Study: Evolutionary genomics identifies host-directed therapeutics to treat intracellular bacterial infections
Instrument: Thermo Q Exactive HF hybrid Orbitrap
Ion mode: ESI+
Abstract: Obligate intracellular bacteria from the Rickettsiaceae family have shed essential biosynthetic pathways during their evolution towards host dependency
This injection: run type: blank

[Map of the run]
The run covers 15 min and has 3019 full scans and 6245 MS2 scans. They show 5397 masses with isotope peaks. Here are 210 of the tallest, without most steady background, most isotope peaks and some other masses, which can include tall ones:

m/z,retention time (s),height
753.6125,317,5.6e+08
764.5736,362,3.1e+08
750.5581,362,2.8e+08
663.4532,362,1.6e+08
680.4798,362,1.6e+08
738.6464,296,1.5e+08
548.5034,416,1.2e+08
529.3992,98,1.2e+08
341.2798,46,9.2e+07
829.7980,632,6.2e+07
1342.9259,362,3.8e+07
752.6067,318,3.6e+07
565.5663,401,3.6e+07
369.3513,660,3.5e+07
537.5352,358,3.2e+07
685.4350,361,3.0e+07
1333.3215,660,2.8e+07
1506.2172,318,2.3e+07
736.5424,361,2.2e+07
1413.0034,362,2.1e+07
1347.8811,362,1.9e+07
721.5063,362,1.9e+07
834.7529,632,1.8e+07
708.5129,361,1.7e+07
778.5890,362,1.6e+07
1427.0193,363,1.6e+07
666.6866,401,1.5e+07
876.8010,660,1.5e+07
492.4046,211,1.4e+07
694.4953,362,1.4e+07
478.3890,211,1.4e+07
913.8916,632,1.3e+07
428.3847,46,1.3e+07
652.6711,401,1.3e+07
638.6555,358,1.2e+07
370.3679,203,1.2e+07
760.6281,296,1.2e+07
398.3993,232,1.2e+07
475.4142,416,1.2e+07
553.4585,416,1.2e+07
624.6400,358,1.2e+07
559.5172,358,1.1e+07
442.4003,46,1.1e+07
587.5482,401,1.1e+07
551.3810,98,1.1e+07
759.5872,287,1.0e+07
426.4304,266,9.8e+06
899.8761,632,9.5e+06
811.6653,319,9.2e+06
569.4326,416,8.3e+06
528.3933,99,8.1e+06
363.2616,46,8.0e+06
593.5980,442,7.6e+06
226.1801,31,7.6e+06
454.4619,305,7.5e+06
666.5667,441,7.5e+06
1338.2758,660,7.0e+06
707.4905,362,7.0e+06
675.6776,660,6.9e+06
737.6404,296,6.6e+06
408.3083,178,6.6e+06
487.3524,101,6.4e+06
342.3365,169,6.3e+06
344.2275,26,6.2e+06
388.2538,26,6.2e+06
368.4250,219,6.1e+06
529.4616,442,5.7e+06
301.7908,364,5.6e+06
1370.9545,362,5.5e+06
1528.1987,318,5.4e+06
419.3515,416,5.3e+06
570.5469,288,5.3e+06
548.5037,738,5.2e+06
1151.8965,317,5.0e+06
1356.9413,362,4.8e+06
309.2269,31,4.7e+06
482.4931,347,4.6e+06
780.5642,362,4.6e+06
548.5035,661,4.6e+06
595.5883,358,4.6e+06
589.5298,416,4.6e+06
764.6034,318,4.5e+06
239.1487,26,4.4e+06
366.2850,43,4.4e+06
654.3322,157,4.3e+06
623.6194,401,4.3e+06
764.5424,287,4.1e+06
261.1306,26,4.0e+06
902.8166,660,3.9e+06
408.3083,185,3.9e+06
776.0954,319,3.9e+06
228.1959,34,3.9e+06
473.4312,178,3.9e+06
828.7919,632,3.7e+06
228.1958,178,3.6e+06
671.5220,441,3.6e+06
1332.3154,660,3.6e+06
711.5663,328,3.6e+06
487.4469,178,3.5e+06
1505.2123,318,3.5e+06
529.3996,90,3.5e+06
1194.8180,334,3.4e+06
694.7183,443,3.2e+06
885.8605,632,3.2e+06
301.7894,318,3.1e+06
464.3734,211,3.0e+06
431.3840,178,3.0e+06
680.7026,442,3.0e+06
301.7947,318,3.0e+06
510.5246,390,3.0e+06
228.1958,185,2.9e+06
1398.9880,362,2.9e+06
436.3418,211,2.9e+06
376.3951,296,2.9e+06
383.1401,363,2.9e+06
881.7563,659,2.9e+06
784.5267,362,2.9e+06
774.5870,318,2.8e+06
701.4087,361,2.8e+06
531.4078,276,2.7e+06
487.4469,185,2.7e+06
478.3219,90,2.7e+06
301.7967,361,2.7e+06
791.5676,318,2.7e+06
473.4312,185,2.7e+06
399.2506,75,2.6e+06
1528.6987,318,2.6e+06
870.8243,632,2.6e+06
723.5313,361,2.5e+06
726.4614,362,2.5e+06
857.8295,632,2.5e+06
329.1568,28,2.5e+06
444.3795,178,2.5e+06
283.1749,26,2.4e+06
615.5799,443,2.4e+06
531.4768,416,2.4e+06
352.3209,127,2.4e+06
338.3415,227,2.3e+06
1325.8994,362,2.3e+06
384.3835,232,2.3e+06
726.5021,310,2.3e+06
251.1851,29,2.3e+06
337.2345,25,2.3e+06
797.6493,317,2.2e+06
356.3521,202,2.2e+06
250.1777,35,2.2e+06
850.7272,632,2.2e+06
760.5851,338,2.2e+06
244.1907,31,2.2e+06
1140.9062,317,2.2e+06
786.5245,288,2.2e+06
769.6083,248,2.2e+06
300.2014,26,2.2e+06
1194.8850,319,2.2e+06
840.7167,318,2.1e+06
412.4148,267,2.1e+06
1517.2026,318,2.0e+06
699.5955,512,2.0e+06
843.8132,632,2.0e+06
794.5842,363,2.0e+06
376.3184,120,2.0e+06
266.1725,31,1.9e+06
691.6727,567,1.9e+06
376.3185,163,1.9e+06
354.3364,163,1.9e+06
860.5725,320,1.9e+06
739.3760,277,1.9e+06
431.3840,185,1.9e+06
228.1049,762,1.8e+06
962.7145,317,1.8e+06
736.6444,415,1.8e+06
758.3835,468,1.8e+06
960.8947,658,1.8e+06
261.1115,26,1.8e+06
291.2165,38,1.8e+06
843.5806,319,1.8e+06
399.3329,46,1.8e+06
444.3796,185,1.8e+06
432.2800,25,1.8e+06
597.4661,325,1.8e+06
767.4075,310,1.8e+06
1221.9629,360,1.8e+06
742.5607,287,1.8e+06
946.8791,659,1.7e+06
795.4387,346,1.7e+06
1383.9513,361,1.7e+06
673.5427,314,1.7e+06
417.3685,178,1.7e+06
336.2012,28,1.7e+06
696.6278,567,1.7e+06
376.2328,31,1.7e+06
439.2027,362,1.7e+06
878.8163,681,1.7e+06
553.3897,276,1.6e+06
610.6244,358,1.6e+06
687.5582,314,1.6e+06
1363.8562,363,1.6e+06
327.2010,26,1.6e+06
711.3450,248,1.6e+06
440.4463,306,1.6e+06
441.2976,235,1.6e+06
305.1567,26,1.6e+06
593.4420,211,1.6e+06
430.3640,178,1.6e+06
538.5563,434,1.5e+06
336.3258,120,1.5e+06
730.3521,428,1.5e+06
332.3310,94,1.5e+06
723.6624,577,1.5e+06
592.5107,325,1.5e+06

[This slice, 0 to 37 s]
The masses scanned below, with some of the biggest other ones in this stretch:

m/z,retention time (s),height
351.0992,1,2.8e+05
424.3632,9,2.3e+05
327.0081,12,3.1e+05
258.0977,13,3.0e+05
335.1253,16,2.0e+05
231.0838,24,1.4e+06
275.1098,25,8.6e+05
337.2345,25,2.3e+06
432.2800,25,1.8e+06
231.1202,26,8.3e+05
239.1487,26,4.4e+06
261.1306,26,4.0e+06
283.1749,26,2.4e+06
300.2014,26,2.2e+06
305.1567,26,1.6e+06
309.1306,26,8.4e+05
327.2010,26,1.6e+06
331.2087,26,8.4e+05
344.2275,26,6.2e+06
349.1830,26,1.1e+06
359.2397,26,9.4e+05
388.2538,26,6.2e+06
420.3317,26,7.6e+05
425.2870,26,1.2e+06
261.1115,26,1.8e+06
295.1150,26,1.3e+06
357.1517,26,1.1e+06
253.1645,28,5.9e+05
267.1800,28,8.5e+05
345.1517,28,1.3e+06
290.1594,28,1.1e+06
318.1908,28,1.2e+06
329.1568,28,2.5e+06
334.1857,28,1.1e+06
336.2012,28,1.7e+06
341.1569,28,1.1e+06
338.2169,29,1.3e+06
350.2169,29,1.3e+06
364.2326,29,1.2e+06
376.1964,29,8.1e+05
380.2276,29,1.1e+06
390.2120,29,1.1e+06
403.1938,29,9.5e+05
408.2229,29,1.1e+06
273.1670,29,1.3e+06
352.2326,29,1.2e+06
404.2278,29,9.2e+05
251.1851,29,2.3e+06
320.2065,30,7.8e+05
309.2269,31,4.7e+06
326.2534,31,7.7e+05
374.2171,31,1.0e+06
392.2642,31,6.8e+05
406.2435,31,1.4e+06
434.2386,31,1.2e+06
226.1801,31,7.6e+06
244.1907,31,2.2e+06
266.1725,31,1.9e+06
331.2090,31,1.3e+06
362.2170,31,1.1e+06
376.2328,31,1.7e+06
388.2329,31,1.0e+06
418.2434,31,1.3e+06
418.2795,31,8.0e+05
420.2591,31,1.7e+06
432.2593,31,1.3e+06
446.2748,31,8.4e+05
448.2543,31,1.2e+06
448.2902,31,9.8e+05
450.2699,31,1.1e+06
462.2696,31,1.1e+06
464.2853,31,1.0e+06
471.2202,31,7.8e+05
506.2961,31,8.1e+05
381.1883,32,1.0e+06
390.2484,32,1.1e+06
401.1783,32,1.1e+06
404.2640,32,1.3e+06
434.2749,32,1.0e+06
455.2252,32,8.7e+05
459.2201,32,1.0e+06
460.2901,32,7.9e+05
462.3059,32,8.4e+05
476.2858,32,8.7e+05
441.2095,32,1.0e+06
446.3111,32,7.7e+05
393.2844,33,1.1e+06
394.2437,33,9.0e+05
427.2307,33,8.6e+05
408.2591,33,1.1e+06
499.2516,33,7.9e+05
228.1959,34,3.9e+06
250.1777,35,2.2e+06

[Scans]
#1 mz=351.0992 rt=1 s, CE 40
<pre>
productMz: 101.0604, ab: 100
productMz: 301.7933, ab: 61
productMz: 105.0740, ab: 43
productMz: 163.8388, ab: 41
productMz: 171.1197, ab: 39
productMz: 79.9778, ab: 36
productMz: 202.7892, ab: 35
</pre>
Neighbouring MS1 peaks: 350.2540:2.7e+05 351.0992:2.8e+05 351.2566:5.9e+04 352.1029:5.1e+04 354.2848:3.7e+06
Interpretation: Composition C19H20KO4+; not identified further. Another ion of the same compound would help confirm this. Much of the strong signal is not assigned to this ion.

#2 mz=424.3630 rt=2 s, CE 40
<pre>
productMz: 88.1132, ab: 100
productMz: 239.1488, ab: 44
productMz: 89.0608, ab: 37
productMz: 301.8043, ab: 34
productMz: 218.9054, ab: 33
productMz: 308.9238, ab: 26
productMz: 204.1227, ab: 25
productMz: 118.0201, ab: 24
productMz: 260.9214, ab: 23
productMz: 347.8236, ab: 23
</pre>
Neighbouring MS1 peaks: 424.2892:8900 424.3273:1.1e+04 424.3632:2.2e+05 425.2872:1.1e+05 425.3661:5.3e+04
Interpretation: Best ion formula, uncertain: C22H50NO6+.

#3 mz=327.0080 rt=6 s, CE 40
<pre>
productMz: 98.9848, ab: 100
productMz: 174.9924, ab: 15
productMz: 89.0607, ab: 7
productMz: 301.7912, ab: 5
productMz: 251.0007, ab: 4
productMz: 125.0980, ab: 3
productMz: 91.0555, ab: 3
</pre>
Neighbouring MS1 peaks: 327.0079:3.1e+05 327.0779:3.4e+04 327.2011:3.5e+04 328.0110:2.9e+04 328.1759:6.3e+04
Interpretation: Composition C9H19Cl3O4P+; not identified further. Confidence 0.98. Class: Organic phosphoric acids and derivatives.
Ranked candidates for C9H18Cl3O4P [M+H]+: Tris(1-chloro-2-propyl)phosphate, CC(CCl)OP(=O)(OC(C)CCl)OC(C)CCl: 28%; bis(1-chloropropan-2-yl) 2-chloropropyl phosphate, CC(Cl)COP(=O)(OC(C)CCl)OC(C)CCl: 5%; Tris(2-chloropropyl) phosphate, CC(Cl)COP(=O)(OCC(C)Cl)OCC(C)Cl: 4%; something else: 63%
Fragment ions: 251.0007 C6H14Cl2O4P+ (loss of C3H5Cl)

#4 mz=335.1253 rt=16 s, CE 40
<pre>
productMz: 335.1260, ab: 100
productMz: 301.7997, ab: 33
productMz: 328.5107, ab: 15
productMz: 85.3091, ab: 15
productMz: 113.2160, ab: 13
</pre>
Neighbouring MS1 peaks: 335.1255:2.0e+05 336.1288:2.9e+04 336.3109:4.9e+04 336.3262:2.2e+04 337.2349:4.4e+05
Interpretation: Composition C19H20NaO4+; not identified further. Another ion of the same compound would help confirm this.

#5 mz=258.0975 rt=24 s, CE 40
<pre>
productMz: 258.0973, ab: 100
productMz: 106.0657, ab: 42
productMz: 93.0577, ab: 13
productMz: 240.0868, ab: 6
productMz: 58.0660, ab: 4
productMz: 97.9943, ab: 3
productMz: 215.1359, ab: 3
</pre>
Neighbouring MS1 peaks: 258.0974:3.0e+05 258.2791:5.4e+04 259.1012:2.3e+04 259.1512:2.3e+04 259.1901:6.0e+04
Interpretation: Formula C11H15NO6 ([M+H]+), rings plus double bonds: 5. No structure assigned.
Fragment ions: 58.0660 C3H8N+; 93.0577 C6H7N+•; 106.0657 C7H8N+; 258.0973 C11H16NO6+ (precursor)

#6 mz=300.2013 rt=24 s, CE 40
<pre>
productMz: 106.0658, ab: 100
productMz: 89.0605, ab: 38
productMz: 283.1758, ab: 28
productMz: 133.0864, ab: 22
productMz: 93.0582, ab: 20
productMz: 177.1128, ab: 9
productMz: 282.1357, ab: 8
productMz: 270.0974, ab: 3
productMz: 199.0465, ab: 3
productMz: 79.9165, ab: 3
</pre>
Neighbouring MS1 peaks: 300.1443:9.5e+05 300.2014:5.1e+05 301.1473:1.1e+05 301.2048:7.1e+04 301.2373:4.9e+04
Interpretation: Composition C12H30NO7+; not identified further. Confidence 0.98. Class: Organooxygen compounds.
Fragment ions: 89.0605 C4H9O2+; 133.0864 C6H13O3+; 283.1758 C12H27O7+ (loss of NH3)

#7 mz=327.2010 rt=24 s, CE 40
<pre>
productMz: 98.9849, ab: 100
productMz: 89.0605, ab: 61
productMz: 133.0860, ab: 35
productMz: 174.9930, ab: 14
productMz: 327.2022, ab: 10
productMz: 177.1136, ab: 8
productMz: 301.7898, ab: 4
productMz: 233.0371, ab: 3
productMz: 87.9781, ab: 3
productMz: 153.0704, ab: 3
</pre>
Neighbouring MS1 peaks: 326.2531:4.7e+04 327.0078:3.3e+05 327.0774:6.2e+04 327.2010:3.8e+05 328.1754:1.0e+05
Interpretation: Composition C14H31O8+; not identified further. Much of the strong signal is not assigned to this ion. The spectrum may be mixed.

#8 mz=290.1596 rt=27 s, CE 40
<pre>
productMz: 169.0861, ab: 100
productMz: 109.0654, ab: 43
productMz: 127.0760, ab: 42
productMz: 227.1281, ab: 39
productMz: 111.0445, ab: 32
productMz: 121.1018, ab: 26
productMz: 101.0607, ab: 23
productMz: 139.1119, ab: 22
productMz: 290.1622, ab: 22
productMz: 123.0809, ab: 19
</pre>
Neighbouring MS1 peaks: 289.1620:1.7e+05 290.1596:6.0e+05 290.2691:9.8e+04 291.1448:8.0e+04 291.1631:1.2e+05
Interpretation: Ion C13H24NO6+, likely [M+NH4]+ of C13H20O6; structure open. Confidence 0.91.
Ranked candidates for C13H20O6 [M+NH4]+: 6,8-dioxotridecanedioic acid, O=C(O)CCCCC(=O)CC(=O)CCCCC(=O)O: 5%; CCC1CC(=O)OC(C)CC(=O)OC(C)CC(=O)O1: 3%; CC(C)(CC(=O)CC(=O)CC(C)(C)C(=O)O)C(=O)O (in silico): 3%; something else: 89%
Fragment ions: 101.0607 C5H9O2+; 109.0654 C7H9O+; 111.0445 C6H7O2+; 121.1018 C9H13+; 123.0809 C8H11O+; 127.0760 C7H11O2+; 139.1119 C9H15O+; 169.0861 C9H13O3+; 227.1281 C12H19O4+ (loss of CH5NO2); 290.1622 C13H24NO6+ (precursor)

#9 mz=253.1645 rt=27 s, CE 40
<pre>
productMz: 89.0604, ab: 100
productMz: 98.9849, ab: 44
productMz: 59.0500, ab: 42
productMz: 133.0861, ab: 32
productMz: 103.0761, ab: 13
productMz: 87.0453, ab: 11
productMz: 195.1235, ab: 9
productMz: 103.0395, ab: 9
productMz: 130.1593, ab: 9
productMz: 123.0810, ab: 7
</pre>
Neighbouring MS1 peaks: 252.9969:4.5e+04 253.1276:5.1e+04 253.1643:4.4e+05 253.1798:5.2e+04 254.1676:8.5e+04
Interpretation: Ion C11H25O6+, likely [M+H]+ of C11H24O6; structure open. Confidence 0.97. Class: Organooxygen compounds.
Ranked candidates for C11H24O6 [M+H]+: 2,5,8,11,14-Pentaoxahexadecan-16-ol, COCCOCCOCCOCCOCCO: 9%; COCCOCCOCOCCOCCOC: 3%; something else: 88%
Fragment ions: 59.0500 C3H7O+; 87.0453 C4H7O2+; 89.0604 C4H9O2+; 103.0395 C4H7O3+; 103.0761 C5H11O2+; 123.0810 C8H11O+; 133.0861 C6H13O3+; 195.1235 C8H19O5+ (loss of C3H6O)

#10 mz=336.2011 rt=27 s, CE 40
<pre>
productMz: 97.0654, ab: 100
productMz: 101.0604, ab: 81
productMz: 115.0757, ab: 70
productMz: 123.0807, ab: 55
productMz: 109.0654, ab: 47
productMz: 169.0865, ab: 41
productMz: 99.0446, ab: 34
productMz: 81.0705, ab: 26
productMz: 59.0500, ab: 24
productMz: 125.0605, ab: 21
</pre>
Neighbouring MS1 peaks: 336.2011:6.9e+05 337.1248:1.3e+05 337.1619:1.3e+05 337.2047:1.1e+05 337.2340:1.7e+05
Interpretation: Ion C15H30NO7+, likely [M+NH4]+ of C15H26O7; structure open. Confidence 0.86.
Fragment ions: 59.0500 C3H7O+; 81.0705 C6H9+; 97.0654 C6H9O+; 99.0446 C5H7O2+; 101.0604 C5H9O2+; 109.0654 C7H9O+; 115.0757 C6H11O2+; 123.0807 C8H11O+; 125.0605 C7H9O2+; 169.0865 C9H13O3+

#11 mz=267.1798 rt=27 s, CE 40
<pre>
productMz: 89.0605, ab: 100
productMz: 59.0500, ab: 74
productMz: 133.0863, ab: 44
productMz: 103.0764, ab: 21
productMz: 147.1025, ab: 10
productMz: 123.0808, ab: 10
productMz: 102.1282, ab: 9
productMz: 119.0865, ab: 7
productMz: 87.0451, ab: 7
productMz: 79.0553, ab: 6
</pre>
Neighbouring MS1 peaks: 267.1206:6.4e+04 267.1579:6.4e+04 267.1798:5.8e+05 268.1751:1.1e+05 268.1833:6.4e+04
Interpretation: Ion C12H27O6+, likely [M+H]+ of C12H26O6; structure open. Confidence 0.98. Class: Organooxygen compounds.
Ranked candidates for C12H26O6 [M+H]+: CC(O)COCCOCCOCCOCC(C)O: 8%; CC(CO)OCCOCCOCCOC(C)CO: 5%; OCCCOCCOCCOCCOCCCO: 5%; CC(CO)OCC(C)OCCOCCOCCO (in silico): 4%; CC(O)COC(C)COCCOCCOCCO (in silico): 3%; something else: 75%
Fragment ions: 59.0500 C3H7O+; 79.0553 C6H7+; 87.0451 C4H7O2+; 89.0605 C4H9O2+; 103.0764 C5H11O2+; 119.0865 C9H11+; 123.0808 C8H11O+; 133.0863 C6H13O3+; 147.1025 C7H15O3+

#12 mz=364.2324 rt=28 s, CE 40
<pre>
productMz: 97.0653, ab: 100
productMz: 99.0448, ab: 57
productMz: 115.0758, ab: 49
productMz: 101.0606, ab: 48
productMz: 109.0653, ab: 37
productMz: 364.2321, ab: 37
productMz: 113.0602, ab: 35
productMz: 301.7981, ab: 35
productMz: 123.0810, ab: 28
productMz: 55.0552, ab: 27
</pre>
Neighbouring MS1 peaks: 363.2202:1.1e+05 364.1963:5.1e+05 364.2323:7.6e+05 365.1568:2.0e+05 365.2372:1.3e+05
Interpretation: Composition C17H34NO7+; not identified further. Confidence 0.99.
Fragment ions: 55.0552 C4H7+; 97.0653 C6H9O+; 99.0448 C5H7O2+; 101.0606 C5H9O2+; 109.0653 C7H9O+; 113.0602 C6H9O2+; 115.0758 C6H11O2+; 123.0810 C8H11O+; 364.2321 C17H34NO7+ (precursor)

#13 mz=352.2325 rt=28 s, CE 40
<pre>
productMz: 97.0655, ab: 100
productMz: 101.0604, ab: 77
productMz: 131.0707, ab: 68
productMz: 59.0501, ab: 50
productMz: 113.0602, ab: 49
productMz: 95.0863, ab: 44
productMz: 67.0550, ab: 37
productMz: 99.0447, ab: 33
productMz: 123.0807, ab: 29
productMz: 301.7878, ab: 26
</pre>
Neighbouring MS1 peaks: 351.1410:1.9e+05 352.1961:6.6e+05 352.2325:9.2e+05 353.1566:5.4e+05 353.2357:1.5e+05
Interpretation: Ion C16H34NO7+, likely [M+NH4]+ of C16H30O7; structure open. Confidence 0.93. Class: Organooxygen compounds.
Fragment ions: 59.0501 C3H7O+; 67.0550 C5H7+; 95.0863 C7H11+; 97.0655 C6H9O+; 99.0447 C5H7O2+; 101.0604 C5H9O2+; 113.0602 C6H9O2+; 123.0807 C8H11O+; 131.0707 C6H11O3+

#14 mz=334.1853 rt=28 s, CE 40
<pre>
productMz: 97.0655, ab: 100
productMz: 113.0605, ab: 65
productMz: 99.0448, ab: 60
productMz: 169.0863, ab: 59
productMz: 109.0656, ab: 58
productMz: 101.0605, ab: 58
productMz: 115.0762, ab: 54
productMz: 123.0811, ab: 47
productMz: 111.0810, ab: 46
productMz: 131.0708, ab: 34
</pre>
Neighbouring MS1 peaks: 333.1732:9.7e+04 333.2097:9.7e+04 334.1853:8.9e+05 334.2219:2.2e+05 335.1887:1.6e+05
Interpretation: Composition C15H28NO7+; not identified further. Confidence 0.97.
Fragment ions: 97.0655 C6H9O+; 99.0448 C5H7O2+; 101.0605 C5H9O2+; 109.0656 C7H9O+; 111.0810 C7H11O+; 113.0605 C6H9O2+; 115.0762 C6H11O2+; 123.0811 C8H11O+; 131.0708 C6H11O3+; 169.0863 C9H13O3+

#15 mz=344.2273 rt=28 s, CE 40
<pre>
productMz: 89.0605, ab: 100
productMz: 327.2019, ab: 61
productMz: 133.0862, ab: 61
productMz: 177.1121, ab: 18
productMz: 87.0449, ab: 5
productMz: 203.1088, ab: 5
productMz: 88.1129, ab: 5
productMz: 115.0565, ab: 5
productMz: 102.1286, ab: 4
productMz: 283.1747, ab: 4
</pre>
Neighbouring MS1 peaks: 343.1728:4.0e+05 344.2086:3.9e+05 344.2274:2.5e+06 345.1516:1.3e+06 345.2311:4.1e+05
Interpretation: Appears at about the same time as scan 7, and the two masses fit one molecule, C14H30O8, as [M+H]+ there and [M+NH4]+ here. C14H30O8, seen as [M+NH4]+; assigned to heptaethylene glycol, OCCOCCOCCOCCOCCOCCOCCO. Confidence 0.95. Class: Organooxygen compounds.
Ranked candidates for C14H30O8 [M+NH4]+: heptaethylene glycol, OCCOCCOCCOCCOCCOCCOCCO: 95%; something else: 5%
Fragment ions: 87.0449 C4H7O2+; 89.0605 C4H9O2+ (piece *CCOCCO); 133.0862 C6H13O3+ (piece *CCOCCOCCO)

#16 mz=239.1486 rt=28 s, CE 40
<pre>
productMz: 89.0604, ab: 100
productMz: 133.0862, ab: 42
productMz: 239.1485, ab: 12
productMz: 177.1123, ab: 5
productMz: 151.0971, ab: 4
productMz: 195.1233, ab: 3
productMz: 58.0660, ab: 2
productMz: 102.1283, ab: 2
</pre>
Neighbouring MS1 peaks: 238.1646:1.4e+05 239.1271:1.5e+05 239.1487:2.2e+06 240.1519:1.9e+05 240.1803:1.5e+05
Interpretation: Composition C10H23O6+; not identified further. Confidence 1.00. Class: Organooxygen compounds. May be an in-source fragment.
Fragment ions: 89.0604 C4H9O2+; 133.0862 C6H13O3+; 177.1123 C8H17O4+ (loss of C2H6O2); 239.1485 C10H23O6+ (precursor)

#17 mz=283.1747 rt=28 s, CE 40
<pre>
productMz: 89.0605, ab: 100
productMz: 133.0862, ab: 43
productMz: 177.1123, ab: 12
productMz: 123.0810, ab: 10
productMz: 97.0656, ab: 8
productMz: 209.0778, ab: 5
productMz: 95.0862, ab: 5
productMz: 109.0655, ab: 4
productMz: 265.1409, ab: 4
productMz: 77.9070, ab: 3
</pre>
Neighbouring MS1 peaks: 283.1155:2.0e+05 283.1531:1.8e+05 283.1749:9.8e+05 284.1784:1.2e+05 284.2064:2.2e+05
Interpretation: Comes out with scan 6, and together they fit one molecule, C12H26O7, as [M+NH4]+ there and [M+H]+ here. That would make the ion C12H27O7+.
Fragment ions: 89.0605 C4H9O2+; 95.0862 C7H11+; 97.0656 C6H9O+; 109.0655 C7H9O+; 123.0810 C8H11O+; 133.0862 C6H13O3+; 177.1123 C8H17O4+

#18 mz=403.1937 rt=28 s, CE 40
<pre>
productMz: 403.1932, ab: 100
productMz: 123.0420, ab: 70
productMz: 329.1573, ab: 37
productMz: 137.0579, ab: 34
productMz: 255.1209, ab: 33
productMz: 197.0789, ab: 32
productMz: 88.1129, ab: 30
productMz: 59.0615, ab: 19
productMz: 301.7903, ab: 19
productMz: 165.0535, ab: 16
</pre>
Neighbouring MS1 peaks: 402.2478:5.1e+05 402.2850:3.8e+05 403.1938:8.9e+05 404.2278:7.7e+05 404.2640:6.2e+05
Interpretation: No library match. No confident formula. By mass alone: 88.1129 C5H14N+.

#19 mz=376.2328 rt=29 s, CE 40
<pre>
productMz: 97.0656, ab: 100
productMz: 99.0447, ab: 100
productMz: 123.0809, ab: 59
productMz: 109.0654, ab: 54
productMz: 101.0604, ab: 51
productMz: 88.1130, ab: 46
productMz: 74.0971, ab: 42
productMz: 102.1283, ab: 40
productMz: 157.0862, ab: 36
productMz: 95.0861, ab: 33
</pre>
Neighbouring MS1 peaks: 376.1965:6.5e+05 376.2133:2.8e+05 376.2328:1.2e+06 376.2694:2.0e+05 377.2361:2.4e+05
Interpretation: Composition C18H34NO7+; not identified further. Confidence 0.98.
Fragment ions: 95.0861 C7H11+; 97.0656 C6H9O+; 99.0447 C5H7O2+; 101.0604 C5H9O2+; 109.0654 C7H9O+; 123.0809 C8H11O+; 157.0862 C8H13O3+

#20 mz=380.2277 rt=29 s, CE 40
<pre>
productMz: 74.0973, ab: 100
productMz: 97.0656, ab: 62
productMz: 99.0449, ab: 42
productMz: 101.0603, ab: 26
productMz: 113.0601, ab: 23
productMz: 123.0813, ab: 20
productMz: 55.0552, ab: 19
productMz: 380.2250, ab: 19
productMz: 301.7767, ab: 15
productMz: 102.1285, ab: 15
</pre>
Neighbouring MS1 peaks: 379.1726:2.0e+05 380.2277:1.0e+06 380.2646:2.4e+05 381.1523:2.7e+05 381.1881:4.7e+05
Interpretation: Best ion formula, uncertain: C17H34NO8+. Another ion of the same compound would help confirm this. Confidence 0.90.
Fragment ions: 55.0552 C4H7+; 74.0973 C4H12N+; 97.0656 C6H9O+; 99.0449 C5H7O2+; 101.0603 C5H9O2+; 102.1285 C6H16N+; 113.0601 C6H9O2+; 123.0813 C8H11O+

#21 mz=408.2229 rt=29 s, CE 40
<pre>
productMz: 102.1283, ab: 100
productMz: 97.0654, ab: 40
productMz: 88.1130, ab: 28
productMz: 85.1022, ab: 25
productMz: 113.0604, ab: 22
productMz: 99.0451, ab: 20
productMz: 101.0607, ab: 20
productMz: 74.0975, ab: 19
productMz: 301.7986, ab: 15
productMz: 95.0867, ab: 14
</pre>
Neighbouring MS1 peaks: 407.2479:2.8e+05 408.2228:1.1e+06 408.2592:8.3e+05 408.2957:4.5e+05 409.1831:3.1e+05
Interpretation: Best ion formula, uncertain: C18H34NO9+. Confidence 0.78. The spectrum may be mixed.
Fragment ions: 85.1022 C6H13+; 95.0867 C7H11+; 97.0654 C6H9O+; 99.0451 C5H7O2+; 101.0607 C5H9O2+; 113.0604 C6H9O2+

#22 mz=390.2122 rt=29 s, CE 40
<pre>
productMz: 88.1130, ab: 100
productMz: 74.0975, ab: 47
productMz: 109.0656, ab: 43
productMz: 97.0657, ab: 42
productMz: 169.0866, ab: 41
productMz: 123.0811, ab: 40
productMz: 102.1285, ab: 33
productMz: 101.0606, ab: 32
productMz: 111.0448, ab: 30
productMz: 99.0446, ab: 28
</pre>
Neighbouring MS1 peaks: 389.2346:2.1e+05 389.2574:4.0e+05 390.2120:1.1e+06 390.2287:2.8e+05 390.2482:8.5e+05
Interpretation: Best ion formula, uncertain: C18H32NO8+. Confidence 0.51. The spectrum may be mixed.
Fragment ions: 74.0975 C4H12N+; 88.1130 C5H14N+; 97.0657 C6H9O+; 99.0446 C5H7O2+; 101.0606 C5H9O2+; 102.1285 C6H16N+; 109.0656 C7H9O+; 111.0448 C6H7O2+; 123.0811 C8H11O+; 169.0866 C9H13O3+

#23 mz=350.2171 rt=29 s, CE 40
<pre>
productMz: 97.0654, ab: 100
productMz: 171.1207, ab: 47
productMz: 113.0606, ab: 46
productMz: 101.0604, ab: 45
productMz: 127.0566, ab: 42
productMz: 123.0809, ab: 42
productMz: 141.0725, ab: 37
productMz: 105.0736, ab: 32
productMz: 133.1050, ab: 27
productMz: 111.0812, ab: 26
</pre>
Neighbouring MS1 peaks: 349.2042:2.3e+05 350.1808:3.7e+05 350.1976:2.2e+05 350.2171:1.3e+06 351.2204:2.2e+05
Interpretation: Best ion formula, uncertain: C16H32NO7+. Confidence 0.73.
Fragment ions: 97.0654 C6H9O+; 101.0604 C5H9O2+; 111.0812 C7H11O+; 113.0606 C6H9O2+; 123.0809 C8H11O+

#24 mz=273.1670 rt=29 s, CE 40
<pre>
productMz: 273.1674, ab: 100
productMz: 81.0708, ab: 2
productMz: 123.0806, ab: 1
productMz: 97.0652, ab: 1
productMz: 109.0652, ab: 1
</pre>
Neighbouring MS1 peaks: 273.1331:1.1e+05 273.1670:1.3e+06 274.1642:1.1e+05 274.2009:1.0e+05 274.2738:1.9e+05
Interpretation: Ion C12H26NaO5+, likely [M+Na]+ of C12H26O5; structure open. Confidence 0.93. Class: Organooxygen compounds. Another ion of the same compound would help confirm this.
Fragment ions: 81.0708 C6H9+; 97.0652 C6H9O+; 109.0652 C7H9O+; 123.0806 C8H11O+; 273.1674 C12H26NaO5+ (precursor)

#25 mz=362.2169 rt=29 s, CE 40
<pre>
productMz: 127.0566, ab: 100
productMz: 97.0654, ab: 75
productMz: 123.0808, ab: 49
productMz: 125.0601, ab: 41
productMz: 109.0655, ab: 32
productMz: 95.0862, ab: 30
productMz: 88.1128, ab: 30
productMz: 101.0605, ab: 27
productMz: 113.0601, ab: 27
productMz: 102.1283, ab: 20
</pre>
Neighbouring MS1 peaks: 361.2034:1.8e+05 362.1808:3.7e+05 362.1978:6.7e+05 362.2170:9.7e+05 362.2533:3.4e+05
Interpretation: Composition C17H32NO7+; not identified further. A better scan would help confirm this. Confidence 0.96. The spectrum may be mixed.
Fragment ions: 95.0862 C7H11+; 97.0654 C6H9O+; 101.0605 C5H9O2+; 109.0655 C7H9O+; 113.0601 C6H9O2+; 123.0808 C8H11O+; 125.0601 C7H9O2+

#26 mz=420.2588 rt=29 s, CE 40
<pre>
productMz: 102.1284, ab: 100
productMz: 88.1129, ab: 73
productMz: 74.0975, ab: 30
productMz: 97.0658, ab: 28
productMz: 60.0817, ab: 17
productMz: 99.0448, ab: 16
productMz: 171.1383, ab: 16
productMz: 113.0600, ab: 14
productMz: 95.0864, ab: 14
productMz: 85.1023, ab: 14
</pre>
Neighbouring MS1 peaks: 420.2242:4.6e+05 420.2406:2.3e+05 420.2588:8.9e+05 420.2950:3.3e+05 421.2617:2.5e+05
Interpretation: Best ion formula, uncertain: C20H38NO8+. Confidence 0.58. The spectrum may be mixed.
Fragment ions: 60.0817 C3H10N+; 74.0975 C4H12N+; 85.1023 C6H13+; 88.1129 C5H14N+; 95.0864 C7H11+; 97.0658 C6H9O+; 99.0448 C5H7O2+; 102.1284 C6H16N+; 113.0600 C6H9O2+; 171.1383 C10H19O2+

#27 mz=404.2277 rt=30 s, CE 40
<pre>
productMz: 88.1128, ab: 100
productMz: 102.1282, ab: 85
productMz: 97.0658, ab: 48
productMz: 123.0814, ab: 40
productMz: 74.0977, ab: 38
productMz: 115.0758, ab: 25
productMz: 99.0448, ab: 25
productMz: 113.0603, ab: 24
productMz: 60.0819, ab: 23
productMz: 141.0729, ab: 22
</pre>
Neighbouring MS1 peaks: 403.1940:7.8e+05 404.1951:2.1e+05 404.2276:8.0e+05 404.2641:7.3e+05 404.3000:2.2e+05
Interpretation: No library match. No confident formula. By mass alone: 123.0814 C8H11O+, 115.0758 C6H11O2+, 113.0603 C6H9O2+, 102.1282 C6H16N+, 99.0448 C5H7O2+, 97.0658 C6H9O+, 88.1128 C5H14N+. The spectrum may be mixed.

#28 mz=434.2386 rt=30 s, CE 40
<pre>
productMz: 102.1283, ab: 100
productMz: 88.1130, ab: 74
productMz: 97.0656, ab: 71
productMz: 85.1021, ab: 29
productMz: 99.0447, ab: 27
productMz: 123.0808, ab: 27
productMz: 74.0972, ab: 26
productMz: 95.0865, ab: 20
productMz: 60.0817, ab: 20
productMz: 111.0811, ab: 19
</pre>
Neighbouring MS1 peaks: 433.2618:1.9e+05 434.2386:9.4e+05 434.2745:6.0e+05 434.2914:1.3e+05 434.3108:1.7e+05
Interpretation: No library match. No confident formula. By mass alone: 123.0808 C8H11O+, 111.0811 C7H11O+, 102.1283 C6H16N+, 99.0447 C5H7O2+, 97.0656 C6H9O+, 95.0865 C7H11+, 88.1130 C5H14N+, 85.1021 C6H13+, 74.0972 C4H12N+, 60.0817 C3H10N+. The spectrum may be mixed.

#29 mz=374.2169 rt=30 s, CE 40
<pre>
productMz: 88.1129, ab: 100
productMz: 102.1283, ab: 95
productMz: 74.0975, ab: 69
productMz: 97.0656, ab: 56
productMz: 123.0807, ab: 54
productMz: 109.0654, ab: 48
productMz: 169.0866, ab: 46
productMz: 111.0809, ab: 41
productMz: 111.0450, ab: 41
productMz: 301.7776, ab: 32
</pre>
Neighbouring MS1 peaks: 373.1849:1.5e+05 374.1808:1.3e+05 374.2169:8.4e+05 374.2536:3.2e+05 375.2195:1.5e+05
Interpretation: Composition C18H32NO7+; not identified further. Confidence 0.94.
Fragment ions: 97.0656 C6H9O+; 109.0654 C7H9O+; 111.0450 C6H7O2+; 111.0809 C7H11O+; 123.0807 C8H11O+; 169.0866 C9H13O3+

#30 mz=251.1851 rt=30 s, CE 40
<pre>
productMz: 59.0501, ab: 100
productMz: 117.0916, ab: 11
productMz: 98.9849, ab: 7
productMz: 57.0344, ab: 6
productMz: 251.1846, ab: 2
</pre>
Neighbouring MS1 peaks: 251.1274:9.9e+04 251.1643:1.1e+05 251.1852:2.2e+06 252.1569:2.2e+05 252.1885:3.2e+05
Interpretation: Appears at about the same time as scan 24, and together they fit one molecule, C12H26O5, as [M+Na]+ there and [M+H]+ here. Tentatively Tetrapropylene glycol, CC(O)COC(C)COC(C)COC(C)CO (C12H26O5, [M+H]+). Confidence 0.54. Class: Organooxygen compounds.
Ranked candidates for C12H26O5 [M+H]+: Tetrapropylene glycol, CC(O)COC(C)COC(C)COC(C)CO: 54%; CC(O)COCC(C)OC(C)COCC(C)O: 7%; 1-[2-[2-(2-hydroxypropoxy)propoxy]propoxy]propan-2-ol, CC(O)COCC(C)OCC(C)OCC(C)O: 6%; 3-[3-[3-(3-hydroxypropoxy)propoxy]propoxy]propan-1-ol, OCCCOCCCOCCCOCCCO: 4%; something else: 29%
Fragment ions: 57.0344 C3H5O+; 59.0501 C3H7O+; 117.0916 C6H13O2+; 251.1846 C12H27O5+ (precursor)

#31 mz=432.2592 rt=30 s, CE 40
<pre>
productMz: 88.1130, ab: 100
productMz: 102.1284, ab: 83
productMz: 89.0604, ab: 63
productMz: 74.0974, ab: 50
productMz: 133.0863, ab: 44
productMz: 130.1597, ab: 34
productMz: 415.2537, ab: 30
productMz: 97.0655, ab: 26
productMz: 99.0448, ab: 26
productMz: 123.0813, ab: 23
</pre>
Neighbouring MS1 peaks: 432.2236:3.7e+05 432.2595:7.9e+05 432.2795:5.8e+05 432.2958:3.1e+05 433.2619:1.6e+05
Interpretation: Best ion formula, uncertain: C21H38NO8+. This spectrum alone may not be enough to confirm it. Confidence 0.52. The spectrum may be mixed.
Fragment ions: 89.0604 C4H9O2+; 97.0655 C6H9O+; 99.0448 C5H7O2+; 123.0813 C8H11O+; 133.0863 C6H13O3+

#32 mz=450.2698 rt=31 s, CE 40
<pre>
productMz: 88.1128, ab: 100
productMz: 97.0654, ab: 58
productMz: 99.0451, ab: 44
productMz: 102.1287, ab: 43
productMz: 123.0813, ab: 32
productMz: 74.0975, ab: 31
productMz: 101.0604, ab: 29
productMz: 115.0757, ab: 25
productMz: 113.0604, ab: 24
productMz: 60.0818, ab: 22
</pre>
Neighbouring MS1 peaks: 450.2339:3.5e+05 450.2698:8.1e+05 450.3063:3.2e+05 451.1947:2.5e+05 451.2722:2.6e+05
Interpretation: Best ion formula, uncertain: C21H40NO9+. Confidence 0.68.
Fragment ions: 97.0654 C6H9O+; 99.0451 C5H7O2+; 101.0604 C5H9O2+; 113.0604 C6H9O2+; 115.0757 C6H11O2+; 123.0813 C8H11O+

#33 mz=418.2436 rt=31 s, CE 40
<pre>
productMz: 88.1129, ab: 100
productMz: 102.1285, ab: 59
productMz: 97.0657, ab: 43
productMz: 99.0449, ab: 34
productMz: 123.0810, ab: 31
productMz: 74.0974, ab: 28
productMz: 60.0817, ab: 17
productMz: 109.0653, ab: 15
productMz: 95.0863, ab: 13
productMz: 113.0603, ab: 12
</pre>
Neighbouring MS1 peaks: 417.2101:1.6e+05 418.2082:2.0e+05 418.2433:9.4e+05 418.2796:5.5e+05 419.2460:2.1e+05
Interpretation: Composition C20H36NO8+; not identified further. A better scan would help confirm this. Confidence 0.97. The spectrum may be mixed.
Fragment ions: 95.0863 C7H11+; 97.0657 C6H9O+; 99.0449 C5H7O2+; 109.0653 C7H9O+; 113.0603 C6H9O2+; 123.0810 C8H11O+

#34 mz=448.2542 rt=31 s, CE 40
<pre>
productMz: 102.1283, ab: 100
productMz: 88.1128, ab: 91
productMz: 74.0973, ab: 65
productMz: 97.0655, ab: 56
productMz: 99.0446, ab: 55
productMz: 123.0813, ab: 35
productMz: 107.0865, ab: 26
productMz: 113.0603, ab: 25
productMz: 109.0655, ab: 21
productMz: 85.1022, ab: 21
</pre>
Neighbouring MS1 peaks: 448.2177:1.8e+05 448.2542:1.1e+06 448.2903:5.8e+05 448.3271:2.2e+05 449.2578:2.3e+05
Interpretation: Best ion formula, uncertain: C21H38NO9+. Confidence 0.59. The spectrum may be mixed.
Fragment ions: 74.0973 C4H12N+; 85.1022 C6H13+; 88.1128 C5H14N+; 97.0655 C6H9O+; 99.0446 C5H7O2+; 102.1283 C6H16N+; 107.0865 C8H11+; 109.0655 C7H9O+; 113.0603 C6H9O2+; 123.0813 C8H11O+

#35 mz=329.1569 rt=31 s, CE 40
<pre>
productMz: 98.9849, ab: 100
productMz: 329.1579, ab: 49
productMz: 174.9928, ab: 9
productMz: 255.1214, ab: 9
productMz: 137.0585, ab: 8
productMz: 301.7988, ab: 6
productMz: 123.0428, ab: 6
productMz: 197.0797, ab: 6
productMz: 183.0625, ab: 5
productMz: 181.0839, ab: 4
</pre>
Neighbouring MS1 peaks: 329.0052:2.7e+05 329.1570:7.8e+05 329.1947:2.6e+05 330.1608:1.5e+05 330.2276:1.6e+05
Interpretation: Ion C14H26NaO7+, likely [M+Na]+ of C14H26O7; structure open. A better scan would help confirm this. Confidence 0.77.
Fragment ions: 123.0428 C5H8NaO2+; 137.0585 C6H10NaO2+; 181.0839 C8H14NaO3+; 197.0797 C8H14NaO4+; 255.1214 C11H20NaO5+ (loss of C3H6O2); 329.1579 C14H26NaO7+ (precursor)

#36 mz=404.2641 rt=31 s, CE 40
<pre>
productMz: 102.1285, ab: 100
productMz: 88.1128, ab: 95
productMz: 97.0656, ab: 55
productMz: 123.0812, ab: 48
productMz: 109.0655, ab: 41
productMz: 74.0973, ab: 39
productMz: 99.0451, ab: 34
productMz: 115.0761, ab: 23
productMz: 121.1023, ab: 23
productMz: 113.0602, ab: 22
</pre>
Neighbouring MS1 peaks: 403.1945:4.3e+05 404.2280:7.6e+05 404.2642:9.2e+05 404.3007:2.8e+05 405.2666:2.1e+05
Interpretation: Composition C20H38NO7+; not identified further. Confidence 0.93.
Fragment ions: 97.0656 C6H9O+; 99.0451 C5H7O2+; 109.0655 C7H9O+; 113.0602 C6H9O2+; 115.0761 C6H11O2+; 121.1023 C9H13+; 123.0812 C8H11O+

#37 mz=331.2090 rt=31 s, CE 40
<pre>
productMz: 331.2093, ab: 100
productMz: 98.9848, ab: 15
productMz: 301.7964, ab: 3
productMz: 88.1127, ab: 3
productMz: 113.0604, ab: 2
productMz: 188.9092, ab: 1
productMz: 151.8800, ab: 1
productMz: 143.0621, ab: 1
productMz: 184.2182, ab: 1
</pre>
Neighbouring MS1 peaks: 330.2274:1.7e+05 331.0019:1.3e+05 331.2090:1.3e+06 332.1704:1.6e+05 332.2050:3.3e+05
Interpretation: Ion C15H32NaO6+, likely [M+Na]+ of C15H32O6; structure open. Confidence 0.93. Class: Organooxygen compounds. Another ion of the same compound would help confirm this.
Fragment ions: 113.0604 C6H9O2+; 331.2093 C15H32NaO6+ (precursor)

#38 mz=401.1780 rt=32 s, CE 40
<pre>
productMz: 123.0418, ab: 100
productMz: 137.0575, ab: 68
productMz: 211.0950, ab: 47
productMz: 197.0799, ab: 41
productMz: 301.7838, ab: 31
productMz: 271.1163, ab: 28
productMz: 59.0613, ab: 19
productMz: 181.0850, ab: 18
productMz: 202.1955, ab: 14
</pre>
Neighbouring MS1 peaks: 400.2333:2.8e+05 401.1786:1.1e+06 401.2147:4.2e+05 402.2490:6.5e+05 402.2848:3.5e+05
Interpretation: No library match. Ranked ion formulas (unconfirmed): C17H30NaO9+ 0.76. The first would be C17H30O9 as [M+Na]+. Under C17H30NaO9+: assigned product ions: 271.1163 C11H20NaO6+, 211.0950 C9H16NaO4+, 197.0799 C8H14NaO4+, 181.0850 C8H14NaO3+, 137.0575 C6H10NaO2+, 123.0418 C5H8NaO2+.

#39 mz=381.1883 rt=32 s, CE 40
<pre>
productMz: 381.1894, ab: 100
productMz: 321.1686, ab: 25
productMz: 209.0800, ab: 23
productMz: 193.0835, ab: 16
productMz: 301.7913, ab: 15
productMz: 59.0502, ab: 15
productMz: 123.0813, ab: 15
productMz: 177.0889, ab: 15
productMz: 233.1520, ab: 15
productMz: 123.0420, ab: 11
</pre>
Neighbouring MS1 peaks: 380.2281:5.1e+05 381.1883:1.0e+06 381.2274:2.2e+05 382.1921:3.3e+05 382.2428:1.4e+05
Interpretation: Composition C18H30NaO7+; not identified further. Another ion of the same compound would help confirm this. Confidence 0.94.
Fragment ions: 59.0502 C3H7O+; 123.0420 C5H8NaO2+; 123.0813 C8H11O+; 177.0889 C9H14NaO2+; 209.0800 C9H14NaO4+; 233.1520 C13H22NaO2+; 321.1686 C16H26NaO5+ (loss of C2H4O2); 381.1894 C18H30NaO7+ (precursor)

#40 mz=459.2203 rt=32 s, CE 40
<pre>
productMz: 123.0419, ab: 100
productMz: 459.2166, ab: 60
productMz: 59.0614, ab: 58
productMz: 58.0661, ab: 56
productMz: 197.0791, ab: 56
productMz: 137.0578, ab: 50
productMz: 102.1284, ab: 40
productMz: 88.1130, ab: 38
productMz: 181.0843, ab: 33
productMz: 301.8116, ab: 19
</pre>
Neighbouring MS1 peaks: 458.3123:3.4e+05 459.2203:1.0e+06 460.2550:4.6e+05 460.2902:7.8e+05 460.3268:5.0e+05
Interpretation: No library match. No confident formula. By mass alone: 102.1284 C6H16N+, 88.1130 C5H14N+, 58.0661 C3H8N+.

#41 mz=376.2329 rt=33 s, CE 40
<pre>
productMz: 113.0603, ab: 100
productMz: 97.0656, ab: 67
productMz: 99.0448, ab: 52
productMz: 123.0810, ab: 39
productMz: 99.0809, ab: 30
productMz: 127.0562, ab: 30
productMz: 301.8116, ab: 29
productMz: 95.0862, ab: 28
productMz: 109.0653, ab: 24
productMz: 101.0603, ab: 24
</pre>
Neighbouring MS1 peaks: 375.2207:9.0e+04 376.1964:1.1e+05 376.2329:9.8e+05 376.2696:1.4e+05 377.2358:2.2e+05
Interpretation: Ion C18H34NO7+, likely [M+NH4]+ of C18H30O7; structure open. Confidence 0.92.
Fragment ions: 95.0862 C7H11+; 97.0656 C6H9O+; 99.0448 C5H7O2+; 99.0809 C6H11O+; 101.0603 C5H9O2+; 109.0653 C7H9O+; 113.0603 C6H9O2+; 123.0810 C8H11O+

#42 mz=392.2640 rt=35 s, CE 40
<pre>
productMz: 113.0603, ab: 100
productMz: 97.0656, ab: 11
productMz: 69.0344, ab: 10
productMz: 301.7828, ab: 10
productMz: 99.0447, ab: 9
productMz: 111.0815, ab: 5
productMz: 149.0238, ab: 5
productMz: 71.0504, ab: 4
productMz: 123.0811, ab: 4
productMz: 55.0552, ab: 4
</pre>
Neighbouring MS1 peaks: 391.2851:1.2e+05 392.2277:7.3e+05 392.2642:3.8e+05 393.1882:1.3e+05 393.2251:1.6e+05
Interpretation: Composition C19H38NO7+; not identified further. Confidence 0.95.
Ranked candidates for C19H34O7 [M+NH4]+: C=C(C)C(=O)OCCOCCOCCOCCOC(=O)CCCCCC: 7%; C#CCOCCOCCOCCOCCOCCCC(=O)OC(C)(C)C: 4%; something else: 89%
Fragment ions: 69.0344 C4H5O+; 71.0504 C4H7O+; 97.0656 C6H9O+; 99.0447 C5H7O2+; 111.0815 C7H11O+; 113.0603 C6H9O2+; 123.0811 C8H11O+; 149.0238 C8H5O3+

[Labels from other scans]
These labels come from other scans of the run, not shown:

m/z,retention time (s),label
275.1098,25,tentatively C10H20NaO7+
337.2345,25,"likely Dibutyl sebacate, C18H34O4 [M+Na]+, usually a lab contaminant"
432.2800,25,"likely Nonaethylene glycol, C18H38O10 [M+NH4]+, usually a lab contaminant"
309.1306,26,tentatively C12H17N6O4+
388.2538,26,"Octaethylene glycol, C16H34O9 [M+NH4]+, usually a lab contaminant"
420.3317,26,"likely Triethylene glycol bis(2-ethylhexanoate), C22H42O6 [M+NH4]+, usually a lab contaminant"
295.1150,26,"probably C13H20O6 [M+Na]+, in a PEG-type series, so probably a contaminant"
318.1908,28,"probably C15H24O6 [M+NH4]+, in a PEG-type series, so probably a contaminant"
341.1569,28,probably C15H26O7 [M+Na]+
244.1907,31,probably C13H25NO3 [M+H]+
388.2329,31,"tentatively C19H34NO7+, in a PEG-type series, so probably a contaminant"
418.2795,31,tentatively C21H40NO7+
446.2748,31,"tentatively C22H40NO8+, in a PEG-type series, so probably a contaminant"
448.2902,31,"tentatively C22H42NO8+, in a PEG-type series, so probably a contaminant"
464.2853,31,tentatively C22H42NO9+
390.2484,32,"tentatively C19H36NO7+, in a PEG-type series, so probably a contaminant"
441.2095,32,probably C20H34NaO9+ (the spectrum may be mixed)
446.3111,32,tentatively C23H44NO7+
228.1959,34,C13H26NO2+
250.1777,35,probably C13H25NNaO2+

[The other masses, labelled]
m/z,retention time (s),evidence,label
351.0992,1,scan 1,probably C19H20KO4+ (the spectrum may be mixed)
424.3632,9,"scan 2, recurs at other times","tentatively C22H50NO6+ (perhaps background, or a peak's tail)"
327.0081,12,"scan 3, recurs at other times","C9H19Cl3O4P+ (perhaps background, or a peak's tail)"
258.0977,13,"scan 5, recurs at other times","probably C11H15NO6 [M+H]+ (perhaps background, or a peak's tail)"
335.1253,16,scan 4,probably C19H20NaO4+
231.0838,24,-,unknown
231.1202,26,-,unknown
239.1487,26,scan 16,C10H23O6+
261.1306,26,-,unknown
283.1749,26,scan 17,"tentatively C12H27O7+, which with 305.1567 and 300.2014 fits [M+H]+ of C12H26O7"
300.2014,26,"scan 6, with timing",probably [M+NH4]+ of the molecule that gives 283.1749 (tentatively C12H26O7)
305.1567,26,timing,probably [M+Na]+ of the molecule that gives 283.1749 (tentatively C12H26O7)
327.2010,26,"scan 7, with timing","probably [M+H]+ of the molecule that gives 344.2275 (heptaethylene glycol), usually a lab contaminant"
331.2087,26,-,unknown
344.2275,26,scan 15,"heptaethylene glycol, C14H30O8 [M+NH4]+, usually a lab contaminant"
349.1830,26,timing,"probably [M+Na]+ of the molecule that gives 344.2275 (heptaethylene glycol), usually a lab contaminant"
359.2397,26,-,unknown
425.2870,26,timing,"probably [M+Na]+ of the molecule that gives 420.3317 (likely Triethylene glycol bis(2-ethylhexanoate)), usually a lab contaminant"
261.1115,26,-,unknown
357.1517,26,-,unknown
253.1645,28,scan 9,probably C11H24O6 [M+H]+
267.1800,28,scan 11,probably C12H26O6 [M+H]+
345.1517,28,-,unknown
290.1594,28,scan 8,"probably C13H20O6 [M+NH4]+, in a PEG-type series, so probably a contaminant"
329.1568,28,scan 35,probably C14H26O7 [M+Na]+
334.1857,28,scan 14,"C15H28NO7+, in a PEG-type series, so probably a contaminant"
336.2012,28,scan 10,probably C15H26O7 [M+NH4]+
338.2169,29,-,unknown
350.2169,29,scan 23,"tentatively C16H32NO7+, in a PEG-type series, so probably a contaminant"
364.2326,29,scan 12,"C17H34NO7+, in a PEG-type series, so probably a contaminant"
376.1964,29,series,"probably a PEG-type polymer or detergent, in a series with steps of C2H4O"
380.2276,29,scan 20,tentatively C17H34NO8+
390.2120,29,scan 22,tentatively C18H32NO8+ (the spectrum may be mixed)
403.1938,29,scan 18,unknown
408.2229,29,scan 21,tentatively C18H34NO9+ (the spectrum may be mixed)
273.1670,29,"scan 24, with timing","probably [M+Na]+ of the molecule that gives 251.1851 (tentatively Tetrapropylene glycol), usually a lab contaminant"
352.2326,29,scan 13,probably C16H30O7 [M+NH4]+
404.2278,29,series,"probably a PEG-type polymer or detergent, in a series with steps of C2H4O"
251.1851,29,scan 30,"tentatively Tetrapropylene glycol, C12H26O5 [M+H]+, usually a lab contaminant"
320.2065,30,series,"probably a PEG-type polymer or detergent, in a series with steps of C2H4O"
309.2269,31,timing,probably [M+H]+ of the molecule that gives 331.2090 (C15H32O6)
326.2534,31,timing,probably [M+NH4]+ of the molecule that gives 331.2090 (C15H32O6)
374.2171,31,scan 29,"C18H32NO7+, in a PEG-type series, so probably a contaminant"
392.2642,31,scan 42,"C19H38NO7+, in a PEG-type series, so probably a contaminant"
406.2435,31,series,"probably a PEG-type polymer or detergent, in a series with steps of C2H4O"
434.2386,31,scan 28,unknown
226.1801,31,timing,probably [M+H-H2O]+ of the molecule that gives 244.1907 (C13H25NO3)
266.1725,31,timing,probably [M+Na]+ of the molecule that gives 244.1907 (C13H25NO3)
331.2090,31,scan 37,probably C15H32O6 [M+Na]+
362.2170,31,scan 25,"probably C17H32NO7+ (the spectrum may be mixed), in a PEG-type series, so probably a contaminant"
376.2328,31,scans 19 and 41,probably C18H30O7 [M+NH4]+
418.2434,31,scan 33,"probably C20H36NO8+ (the spectrum may be mixed), in a PEG-type series, so probably a contaminant"
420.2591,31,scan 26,tentatively C20H38NO8+ (the spectrum may be mixed)
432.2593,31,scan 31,"tentatively C21H38NO8+ (the spectrum may be mixed), in a PEG-type series, so probably a contaminant"
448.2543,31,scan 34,"tentatively C21H38NO9+ (the spectrum may be mixed), in a PEG-type series, so probably a contaminant"
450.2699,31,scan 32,"tentatively C21H40NO9+, in a PEG-type series, so probably a contaminant"
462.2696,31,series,"probably a PEG-type polymer or detergent, in a series with steps of C2H4O"
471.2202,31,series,"probably a PEG-type polymer or detergent, in a series with steps of C2H4O"
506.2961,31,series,"probably a PEG-type polymer or detergent, in a series with steps of C2H4O"
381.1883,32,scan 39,probably C18H30NaO7+
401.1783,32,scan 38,unknown
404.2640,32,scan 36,"C20H38NO7+, in a PEG-type series, so probably a contaminant"
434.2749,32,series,"probably a PEG-type polymer or detergent, in a series with steps of C2H4O"
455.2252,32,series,"probably a PEG-type polymer or detergent, in a series with steps of C2H4O"
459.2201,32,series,"probably a PEG-type polymer or detergent, in a series with steps of C2H4O"
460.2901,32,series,"probably a PEG-type polymer or detergent, in a series with steps of C2H4O"
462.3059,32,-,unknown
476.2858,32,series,"probably a PEG-type polymer or detergent, in a series with steps of C2H4O"
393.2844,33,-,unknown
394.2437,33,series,"probably a PEG-type polymer or detergent, in a series with steps of C2H4O"
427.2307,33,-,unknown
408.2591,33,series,"probably a PEG-type polymer or detergent, in a series with steps of C2H4O"
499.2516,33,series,"probably a PEG-type polymer or detergent, in a series with steps of C2H4O"

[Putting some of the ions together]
- At 26 s, 3 masses probably come from one molecule, heptaethylene glycol (C14H30O8), usually a lab contaminant: 344.2275 [M+NH4]+, 327.2010 [M+H]+ and 349.1830 [M+Na]+.
- At 26 s, 2 masses probably come from one molecule, likely Triethylene glycol bis(2-ethylhexanoate) (C22H42O6), usually a lab contaminant: 420.3317 [M+NH4]+ and 425.2870 [M+Na]+.
- At 26 s, 3 masses probably come from one molecule, C12H26O7: 283.1749 [M+H]+, 305.1567 [M+Na]+ and 300.2014 [M+NH4]+.
- At 29 s, 2 masses probably come from one molecule, tentatively Tetrapropylene glycol (C12H26O5), usually a lab contaminant: 251.1851 [M+H]+ and 273.1670 [M+Na]+.
- At 31 s, 3 masses probably come from one molecule, C15H32O6: 331.2090 [M+Na]+, 309.2269 [M+H]+ and 326.2534 [M+NH4]+.
- At 31 s, 3 masses probably come from one molecule, C13H25NO3: 244.1907 [M+H]+, 266.1725 [M+Na]+ and 226.1801 [M+H-H2O]+.